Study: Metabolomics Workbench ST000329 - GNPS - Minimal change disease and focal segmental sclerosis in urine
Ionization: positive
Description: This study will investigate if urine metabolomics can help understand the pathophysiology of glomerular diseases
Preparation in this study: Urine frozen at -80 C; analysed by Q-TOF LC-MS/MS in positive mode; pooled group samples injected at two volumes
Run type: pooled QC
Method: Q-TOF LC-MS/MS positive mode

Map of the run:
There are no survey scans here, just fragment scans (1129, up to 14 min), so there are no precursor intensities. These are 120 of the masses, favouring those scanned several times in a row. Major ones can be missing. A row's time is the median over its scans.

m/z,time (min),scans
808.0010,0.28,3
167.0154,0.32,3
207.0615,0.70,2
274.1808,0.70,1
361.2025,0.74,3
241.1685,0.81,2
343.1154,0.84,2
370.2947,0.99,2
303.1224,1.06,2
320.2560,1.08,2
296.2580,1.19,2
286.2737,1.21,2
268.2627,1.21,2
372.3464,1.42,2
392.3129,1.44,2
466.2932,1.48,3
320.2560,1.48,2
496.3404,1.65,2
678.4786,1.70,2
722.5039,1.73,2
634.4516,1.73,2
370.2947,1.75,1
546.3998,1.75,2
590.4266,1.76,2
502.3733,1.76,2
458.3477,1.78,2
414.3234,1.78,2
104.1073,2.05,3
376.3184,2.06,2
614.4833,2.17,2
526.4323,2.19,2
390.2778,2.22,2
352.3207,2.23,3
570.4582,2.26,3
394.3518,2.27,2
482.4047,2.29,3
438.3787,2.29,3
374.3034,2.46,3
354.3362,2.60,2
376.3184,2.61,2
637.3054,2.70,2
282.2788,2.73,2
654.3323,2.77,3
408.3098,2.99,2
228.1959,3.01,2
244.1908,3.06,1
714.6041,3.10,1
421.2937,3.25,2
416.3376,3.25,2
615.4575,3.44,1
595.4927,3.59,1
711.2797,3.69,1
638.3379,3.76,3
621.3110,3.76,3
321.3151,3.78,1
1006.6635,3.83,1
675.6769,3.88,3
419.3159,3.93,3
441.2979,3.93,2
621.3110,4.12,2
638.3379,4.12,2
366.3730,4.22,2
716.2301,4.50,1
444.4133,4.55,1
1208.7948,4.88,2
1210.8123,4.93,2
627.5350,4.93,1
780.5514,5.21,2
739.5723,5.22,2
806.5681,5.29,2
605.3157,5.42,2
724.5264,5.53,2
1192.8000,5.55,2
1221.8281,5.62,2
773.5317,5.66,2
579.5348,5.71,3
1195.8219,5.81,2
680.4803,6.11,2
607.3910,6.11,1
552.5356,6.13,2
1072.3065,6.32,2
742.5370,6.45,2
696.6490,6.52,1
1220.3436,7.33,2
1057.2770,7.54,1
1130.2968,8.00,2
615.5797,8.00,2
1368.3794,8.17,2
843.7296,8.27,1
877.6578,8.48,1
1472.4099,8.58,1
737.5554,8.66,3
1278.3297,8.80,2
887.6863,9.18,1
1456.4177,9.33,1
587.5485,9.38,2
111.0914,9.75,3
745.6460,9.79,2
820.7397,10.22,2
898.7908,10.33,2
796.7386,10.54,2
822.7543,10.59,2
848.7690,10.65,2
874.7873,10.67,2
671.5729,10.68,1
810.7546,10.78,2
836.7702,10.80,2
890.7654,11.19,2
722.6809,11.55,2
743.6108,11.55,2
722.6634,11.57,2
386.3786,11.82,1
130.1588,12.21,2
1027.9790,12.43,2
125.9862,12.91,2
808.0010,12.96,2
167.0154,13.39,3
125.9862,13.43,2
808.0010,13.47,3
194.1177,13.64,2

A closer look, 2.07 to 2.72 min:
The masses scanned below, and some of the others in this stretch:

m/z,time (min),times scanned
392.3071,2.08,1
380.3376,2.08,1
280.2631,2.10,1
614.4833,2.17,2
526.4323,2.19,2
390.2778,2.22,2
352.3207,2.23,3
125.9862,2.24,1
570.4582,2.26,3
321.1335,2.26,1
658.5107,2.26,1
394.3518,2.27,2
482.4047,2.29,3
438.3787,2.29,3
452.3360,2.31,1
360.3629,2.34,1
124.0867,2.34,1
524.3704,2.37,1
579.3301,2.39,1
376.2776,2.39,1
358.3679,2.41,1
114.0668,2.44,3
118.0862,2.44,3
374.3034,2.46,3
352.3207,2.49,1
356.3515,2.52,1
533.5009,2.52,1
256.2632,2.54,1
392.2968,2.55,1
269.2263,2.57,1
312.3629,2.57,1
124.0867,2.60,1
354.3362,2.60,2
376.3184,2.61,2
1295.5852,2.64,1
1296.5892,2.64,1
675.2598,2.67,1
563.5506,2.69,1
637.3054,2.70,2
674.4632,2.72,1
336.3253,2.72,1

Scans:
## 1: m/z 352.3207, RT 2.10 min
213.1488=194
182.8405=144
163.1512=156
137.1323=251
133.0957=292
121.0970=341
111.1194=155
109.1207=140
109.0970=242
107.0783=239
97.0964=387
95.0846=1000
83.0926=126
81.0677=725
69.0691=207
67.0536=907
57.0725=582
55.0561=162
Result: The ion is C22H42NO2+. Much of the strong signal is not assigned to this ion.

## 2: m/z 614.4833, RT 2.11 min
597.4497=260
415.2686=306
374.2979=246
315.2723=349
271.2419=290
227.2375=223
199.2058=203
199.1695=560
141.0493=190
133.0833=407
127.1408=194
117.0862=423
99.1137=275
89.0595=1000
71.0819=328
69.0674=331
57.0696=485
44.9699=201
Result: Likely formula C31H64O10 ([M+NH4]+, ion C31H68NO10+).

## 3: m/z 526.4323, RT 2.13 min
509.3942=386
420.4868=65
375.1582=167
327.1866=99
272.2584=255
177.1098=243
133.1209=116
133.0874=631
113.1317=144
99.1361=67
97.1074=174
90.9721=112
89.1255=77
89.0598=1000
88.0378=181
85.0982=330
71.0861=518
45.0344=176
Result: Ion formula probably C27H60NO8+. Estimated probability 0.75.
Assigned peaks:
272.2584: C16H34NO2+
133.1209: C7H17O2+
113.1317: C8H17+
71.0861: C5H11+

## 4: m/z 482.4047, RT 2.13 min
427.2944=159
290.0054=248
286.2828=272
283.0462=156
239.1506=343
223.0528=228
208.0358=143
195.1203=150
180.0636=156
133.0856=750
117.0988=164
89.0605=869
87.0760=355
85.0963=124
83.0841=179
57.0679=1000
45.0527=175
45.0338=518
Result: By mass alone: 133.0856 C6H13O3+, 45.0338 C2H5O+. Often a marker: 133.0856 (polyethylene glycol unit); isomers are possible.

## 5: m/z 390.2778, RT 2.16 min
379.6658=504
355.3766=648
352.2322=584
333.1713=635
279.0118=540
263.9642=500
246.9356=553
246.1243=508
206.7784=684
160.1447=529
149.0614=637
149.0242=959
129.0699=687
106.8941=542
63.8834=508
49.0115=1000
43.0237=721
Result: Ion formula probably C22H41KNO2+. This ion alone may not settle the call. Much of the strong signal is not assigned to this ion.

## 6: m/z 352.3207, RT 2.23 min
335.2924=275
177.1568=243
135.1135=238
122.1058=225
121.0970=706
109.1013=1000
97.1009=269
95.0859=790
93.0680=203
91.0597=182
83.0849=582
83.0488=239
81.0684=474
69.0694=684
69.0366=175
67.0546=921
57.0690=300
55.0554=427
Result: The ion is C22H42NO2+. Estimated probability 0.98.
Assigned peaks:
335.2924: C22H39O2+ (loss of NH3)
109.1013: C8H13+
97.1009: C7H13+
95.0859: C7H11+
83.0849: C6H11+
83.0488: C5H7O+
69.0694: C5H9+
67.0546: C5H7+
57.0690: C4H9+

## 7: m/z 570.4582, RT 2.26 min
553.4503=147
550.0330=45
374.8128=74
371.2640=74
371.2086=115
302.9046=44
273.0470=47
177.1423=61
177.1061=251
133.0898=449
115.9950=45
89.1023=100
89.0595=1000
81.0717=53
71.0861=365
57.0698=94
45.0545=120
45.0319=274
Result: Likely formula C29H60O9 ([M+NH4]+, ion C29H64NO9+).

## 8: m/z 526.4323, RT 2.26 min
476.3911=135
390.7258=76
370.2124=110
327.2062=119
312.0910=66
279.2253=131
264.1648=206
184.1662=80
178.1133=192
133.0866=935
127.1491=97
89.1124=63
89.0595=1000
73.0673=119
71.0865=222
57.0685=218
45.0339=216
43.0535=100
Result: Likely formula C27H56O8 ([M+NH4]+, ion C27H60NO8+).

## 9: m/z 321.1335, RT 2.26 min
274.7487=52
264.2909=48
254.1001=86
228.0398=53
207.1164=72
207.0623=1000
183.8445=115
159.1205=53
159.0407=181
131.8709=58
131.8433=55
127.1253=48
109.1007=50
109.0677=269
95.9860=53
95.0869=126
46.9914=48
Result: The ion is C17H21O6+. Much of the strong signal is not assigned to this ion.

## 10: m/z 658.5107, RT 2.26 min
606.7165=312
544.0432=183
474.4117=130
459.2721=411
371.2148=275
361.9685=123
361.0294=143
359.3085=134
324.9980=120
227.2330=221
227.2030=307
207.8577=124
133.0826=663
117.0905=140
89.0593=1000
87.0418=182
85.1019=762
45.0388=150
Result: Ion formula probably C33H72NO11+.

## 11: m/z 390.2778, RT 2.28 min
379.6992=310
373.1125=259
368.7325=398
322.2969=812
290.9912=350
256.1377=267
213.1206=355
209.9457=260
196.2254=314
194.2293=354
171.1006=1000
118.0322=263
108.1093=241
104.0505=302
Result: Ion formula probably C22H41KNO2+. This ion alone may not settle the call. Much of the strong signal is not assigned to this ion.

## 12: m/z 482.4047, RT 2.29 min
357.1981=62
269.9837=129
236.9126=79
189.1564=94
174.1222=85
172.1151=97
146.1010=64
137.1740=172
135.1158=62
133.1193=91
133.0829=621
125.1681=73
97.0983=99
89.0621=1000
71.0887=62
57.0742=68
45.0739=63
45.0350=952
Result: By mass alone: 174.1222 C7H16N3O2+, 135.1158 C10H15+.

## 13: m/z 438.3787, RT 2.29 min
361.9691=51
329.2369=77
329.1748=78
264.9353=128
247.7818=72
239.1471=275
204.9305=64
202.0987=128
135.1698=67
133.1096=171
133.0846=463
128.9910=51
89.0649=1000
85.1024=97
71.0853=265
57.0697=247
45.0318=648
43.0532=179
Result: Ion formula probably C23H52NO6+. Much of the strong signal is not assigned to this ion.

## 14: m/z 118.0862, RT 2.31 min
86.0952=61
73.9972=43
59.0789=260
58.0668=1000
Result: The ion is C5H12NO2+. Much of the strong signal is not assigned to this ion.

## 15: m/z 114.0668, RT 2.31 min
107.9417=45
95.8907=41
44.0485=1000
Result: The ion is C4H8N3O+. Estimated probability 0.99.
Candidates for C4H7N3O [M+H]+, with the chance of each:
Creatinine, CN1CC(=O)NC1=N 0.13
something else 0.87
Assigned peaks:
44.0485: C2H6N+ (loss of C2H2N2O)

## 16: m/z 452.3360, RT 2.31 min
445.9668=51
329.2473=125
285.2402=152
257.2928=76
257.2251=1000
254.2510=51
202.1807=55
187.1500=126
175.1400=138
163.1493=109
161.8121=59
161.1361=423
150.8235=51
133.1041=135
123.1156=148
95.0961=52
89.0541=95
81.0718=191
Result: The ion is C26H46NO5+. Estimated probability 0.90.
Candidates for C26H42O5 [M+NH4]+, with the chance of each:
CC12CCC3C(CCC4C(C)(C(=O)OCCCCCC(=O)O)CCCC34C)(CC1O)C2 0.12
C=CC1(C)C=C2CCC3C(C)(C(=O)OCCOCCOCCO)CCCC3(C)C2CC1 0.11
CC(C)=C1C=C2CCC3C(C)(C(=O)OCCOCCOCCO)CCCC3(C)C2CC1 0.10
CC(C)C1=CC2=C(CC1)C1(C)CCCC(C)(C(=O)OCCOCCOCCO)C1CC2 0.07
CC(C)C1=CC2=CCC3C(C)(C(=O)OCCOCCOCCO)CCCC3(C)C2CC1 0.06
something else 0.54
Assigned peaks:
285.2402: C17H33O3+
257.2251: C19H29+
123.1156: C9H15+

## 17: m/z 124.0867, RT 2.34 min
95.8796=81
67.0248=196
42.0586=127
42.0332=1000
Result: Likely formula C6H9N3 ([M+H]+, ion C6H10N3+). Estimated probability 0.83.
Candidates for C6H9N3 [M+H]+, with the chance of each:
3,3'-Iminobispropanenitrile, N#CCCNCCC#N 0.34
2-amino-4,6-dimethylpyrimidine, Cc1cc(C)nc(N)n1 0.05
Ampyzine, CN(C)c1cnccn1 0.03
something else 0.58
Assigned peaks:
42.0332: C2H4N+ (loss of C4H6N2)

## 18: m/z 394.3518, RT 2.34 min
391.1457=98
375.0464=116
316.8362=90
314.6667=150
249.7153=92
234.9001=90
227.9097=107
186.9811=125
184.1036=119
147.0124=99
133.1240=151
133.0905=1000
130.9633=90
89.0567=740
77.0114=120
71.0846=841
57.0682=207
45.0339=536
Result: By mass alone: 71.0846 C5H11+, 45.0339 C2H5O+.

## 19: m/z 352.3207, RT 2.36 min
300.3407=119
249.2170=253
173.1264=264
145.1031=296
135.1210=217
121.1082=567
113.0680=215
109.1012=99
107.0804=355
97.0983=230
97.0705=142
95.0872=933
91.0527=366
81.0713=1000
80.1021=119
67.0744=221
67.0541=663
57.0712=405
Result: Ion formula probably C22H42NO2+. Much of the strong signal is not assigned to this ion.

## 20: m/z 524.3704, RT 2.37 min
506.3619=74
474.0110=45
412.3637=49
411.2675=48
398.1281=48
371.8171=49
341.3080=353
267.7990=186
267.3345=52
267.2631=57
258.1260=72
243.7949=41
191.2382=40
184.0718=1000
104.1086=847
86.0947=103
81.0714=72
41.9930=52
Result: The ion is C26H55NO7P+. Estimated probability 1.00.
Assigned peaks:
341.3080: C24H39N+•
184.0718: C5H15NO4P+

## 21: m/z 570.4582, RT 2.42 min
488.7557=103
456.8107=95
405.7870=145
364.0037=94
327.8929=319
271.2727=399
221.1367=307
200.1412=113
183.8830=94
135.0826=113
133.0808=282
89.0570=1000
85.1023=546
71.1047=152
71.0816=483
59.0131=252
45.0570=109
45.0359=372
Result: Likely formula C29H60O9 ([M+NH4]+, ion C29H64NO9+). Much of the strong signal is not assigned to this ion.

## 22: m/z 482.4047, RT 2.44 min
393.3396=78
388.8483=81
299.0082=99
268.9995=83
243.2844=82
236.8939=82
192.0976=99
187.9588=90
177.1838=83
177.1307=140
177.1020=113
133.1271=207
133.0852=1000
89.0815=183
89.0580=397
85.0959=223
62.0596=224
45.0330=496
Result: By mass alone: 62.0596 C2H8NO+, 45.0330 C2H5O+.

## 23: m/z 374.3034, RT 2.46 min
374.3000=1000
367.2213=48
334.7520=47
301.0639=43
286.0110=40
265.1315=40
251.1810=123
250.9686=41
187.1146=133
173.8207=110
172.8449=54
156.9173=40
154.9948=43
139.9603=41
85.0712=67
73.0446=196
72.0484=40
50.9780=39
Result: The ion is C22H41NNaO2+. This ion alone may not settle the call.

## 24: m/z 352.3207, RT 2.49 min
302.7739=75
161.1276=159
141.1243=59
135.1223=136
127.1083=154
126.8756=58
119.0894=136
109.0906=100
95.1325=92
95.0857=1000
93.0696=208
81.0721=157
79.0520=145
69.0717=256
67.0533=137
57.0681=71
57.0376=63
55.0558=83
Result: The ion is C22H42NO2+. Estimated probability 0.99.
Assigned peaks:
95.0857: C7H11+
93.0696: C7H9+
67.0533: C5H7+

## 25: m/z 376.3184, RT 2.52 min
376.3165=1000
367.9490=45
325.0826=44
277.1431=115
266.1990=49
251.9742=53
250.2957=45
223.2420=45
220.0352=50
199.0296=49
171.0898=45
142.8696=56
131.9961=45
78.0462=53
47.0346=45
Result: Ion formula probably C22H43NNaO2+. This ion alone may not settle the call.

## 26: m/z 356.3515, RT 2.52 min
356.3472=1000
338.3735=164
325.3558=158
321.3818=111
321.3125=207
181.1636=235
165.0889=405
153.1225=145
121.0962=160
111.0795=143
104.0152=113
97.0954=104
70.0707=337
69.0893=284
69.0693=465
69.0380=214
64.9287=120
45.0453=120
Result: Neutral losses: H2O + NH3 to 321.3125. By mass alone: 121.0962 C4H13N2O2+, 69.0693 C5H9+.

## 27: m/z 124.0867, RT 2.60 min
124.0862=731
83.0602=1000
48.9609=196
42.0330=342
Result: The ion is C6H10N3+. Estimated probability 0.99.
Assigned peaks:
124.0862: precursor
83.0602: C4H7N2+ (loss of C2H3N)
42.0330: C2H4N+ (loss of C4H6N2)

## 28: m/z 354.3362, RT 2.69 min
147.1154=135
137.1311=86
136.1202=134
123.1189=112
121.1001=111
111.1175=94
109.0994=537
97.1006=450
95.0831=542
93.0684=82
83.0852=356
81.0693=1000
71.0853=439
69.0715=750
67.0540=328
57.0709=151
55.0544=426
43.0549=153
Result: The ion is C22H44NO2+. Estimated probability 1.00.
Assigned peaks:
147.1154: C11H15+
137.1311: C10H17+
121.1001: C9H13+
97.1006: C7H13+
83.0852: C6H11+
81.0693: C6H9+
71.0853: C5H11+
67.0540: C5H7+
55.0544: C4H7+
43.0549: C3H7+

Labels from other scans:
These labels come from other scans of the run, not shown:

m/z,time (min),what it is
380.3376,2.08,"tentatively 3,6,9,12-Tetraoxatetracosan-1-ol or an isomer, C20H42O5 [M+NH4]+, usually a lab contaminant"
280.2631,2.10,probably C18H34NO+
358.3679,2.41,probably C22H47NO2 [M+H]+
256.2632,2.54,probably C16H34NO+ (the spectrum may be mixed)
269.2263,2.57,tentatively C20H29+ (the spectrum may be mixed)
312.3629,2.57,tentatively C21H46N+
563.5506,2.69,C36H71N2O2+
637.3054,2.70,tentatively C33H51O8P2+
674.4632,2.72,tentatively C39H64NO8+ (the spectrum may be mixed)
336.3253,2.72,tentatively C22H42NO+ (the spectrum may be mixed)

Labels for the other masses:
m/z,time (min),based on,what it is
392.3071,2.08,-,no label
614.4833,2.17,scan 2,"probably C31H64O10 [M+NH4]+, in a PEG-type series, so probably a contaminant"
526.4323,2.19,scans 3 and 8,"probably C27H56O8 [M+NH4]+, in a PEG-type series, so probably a contaminant"
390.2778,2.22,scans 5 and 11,tentatively C22H41KNO2+ (the spectrum may be mixed)
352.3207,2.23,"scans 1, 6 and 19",probably C22H42NO2+ (the spectrum may be mixed)
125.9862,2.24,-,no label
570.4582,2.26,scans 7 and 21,"probably C29H60O9 [M+NH4]+, in a PEG-type series, so probably a contaminant"
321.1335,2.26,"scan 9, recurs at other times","probably C17H21O6+ (the spectrum may be mixed) (perhaps background, or a peak's tail)"
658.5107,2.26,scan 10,"tentatively C33H72NO11+, in a PEG-type series, so probably a contaminant"
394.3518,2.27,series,"probably a PEG-type polymer or detergent, in a series 44.026 Da apart in neutral mass"
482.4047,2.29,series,"probably a PEG-type polymer or detergent, in a series 44.026 Da apart in neutral mass"
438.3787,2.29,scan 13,"tentatively C23H52NO6+ (the spectrum may be mixed), in a PEG-type series, so probably a contaminant"
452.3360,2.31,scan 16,C26H46NO5+
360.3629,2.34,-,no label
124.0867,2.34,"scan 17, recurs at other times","probably C6H9N3 [M+H]+ (perhaps background, or a peak's tail)"
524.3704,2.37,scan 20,C26H55NO7P+
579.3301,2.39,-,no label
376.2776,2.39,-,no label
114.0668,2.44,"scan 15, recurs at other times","C4H8N3O+ (perhaps background, or a peak's tail)"
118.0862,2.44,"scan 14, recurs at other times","probably C5H12NO2+ (the spectrum may be mixed) (perhaps background, or a peak's tail)"
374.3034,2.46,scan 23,probably C22H41NNaO2+
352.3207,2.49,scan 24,C22H42NO2+
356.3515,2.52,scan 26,no label
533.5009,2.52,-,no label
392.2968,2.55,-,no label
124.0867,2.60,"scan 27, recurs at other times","C6H10N3+ (perhaps background, or a peak's tail)"
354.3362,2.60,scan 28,C22H44NO2+
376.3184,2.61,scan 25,tentatively C22H43NNaO2+
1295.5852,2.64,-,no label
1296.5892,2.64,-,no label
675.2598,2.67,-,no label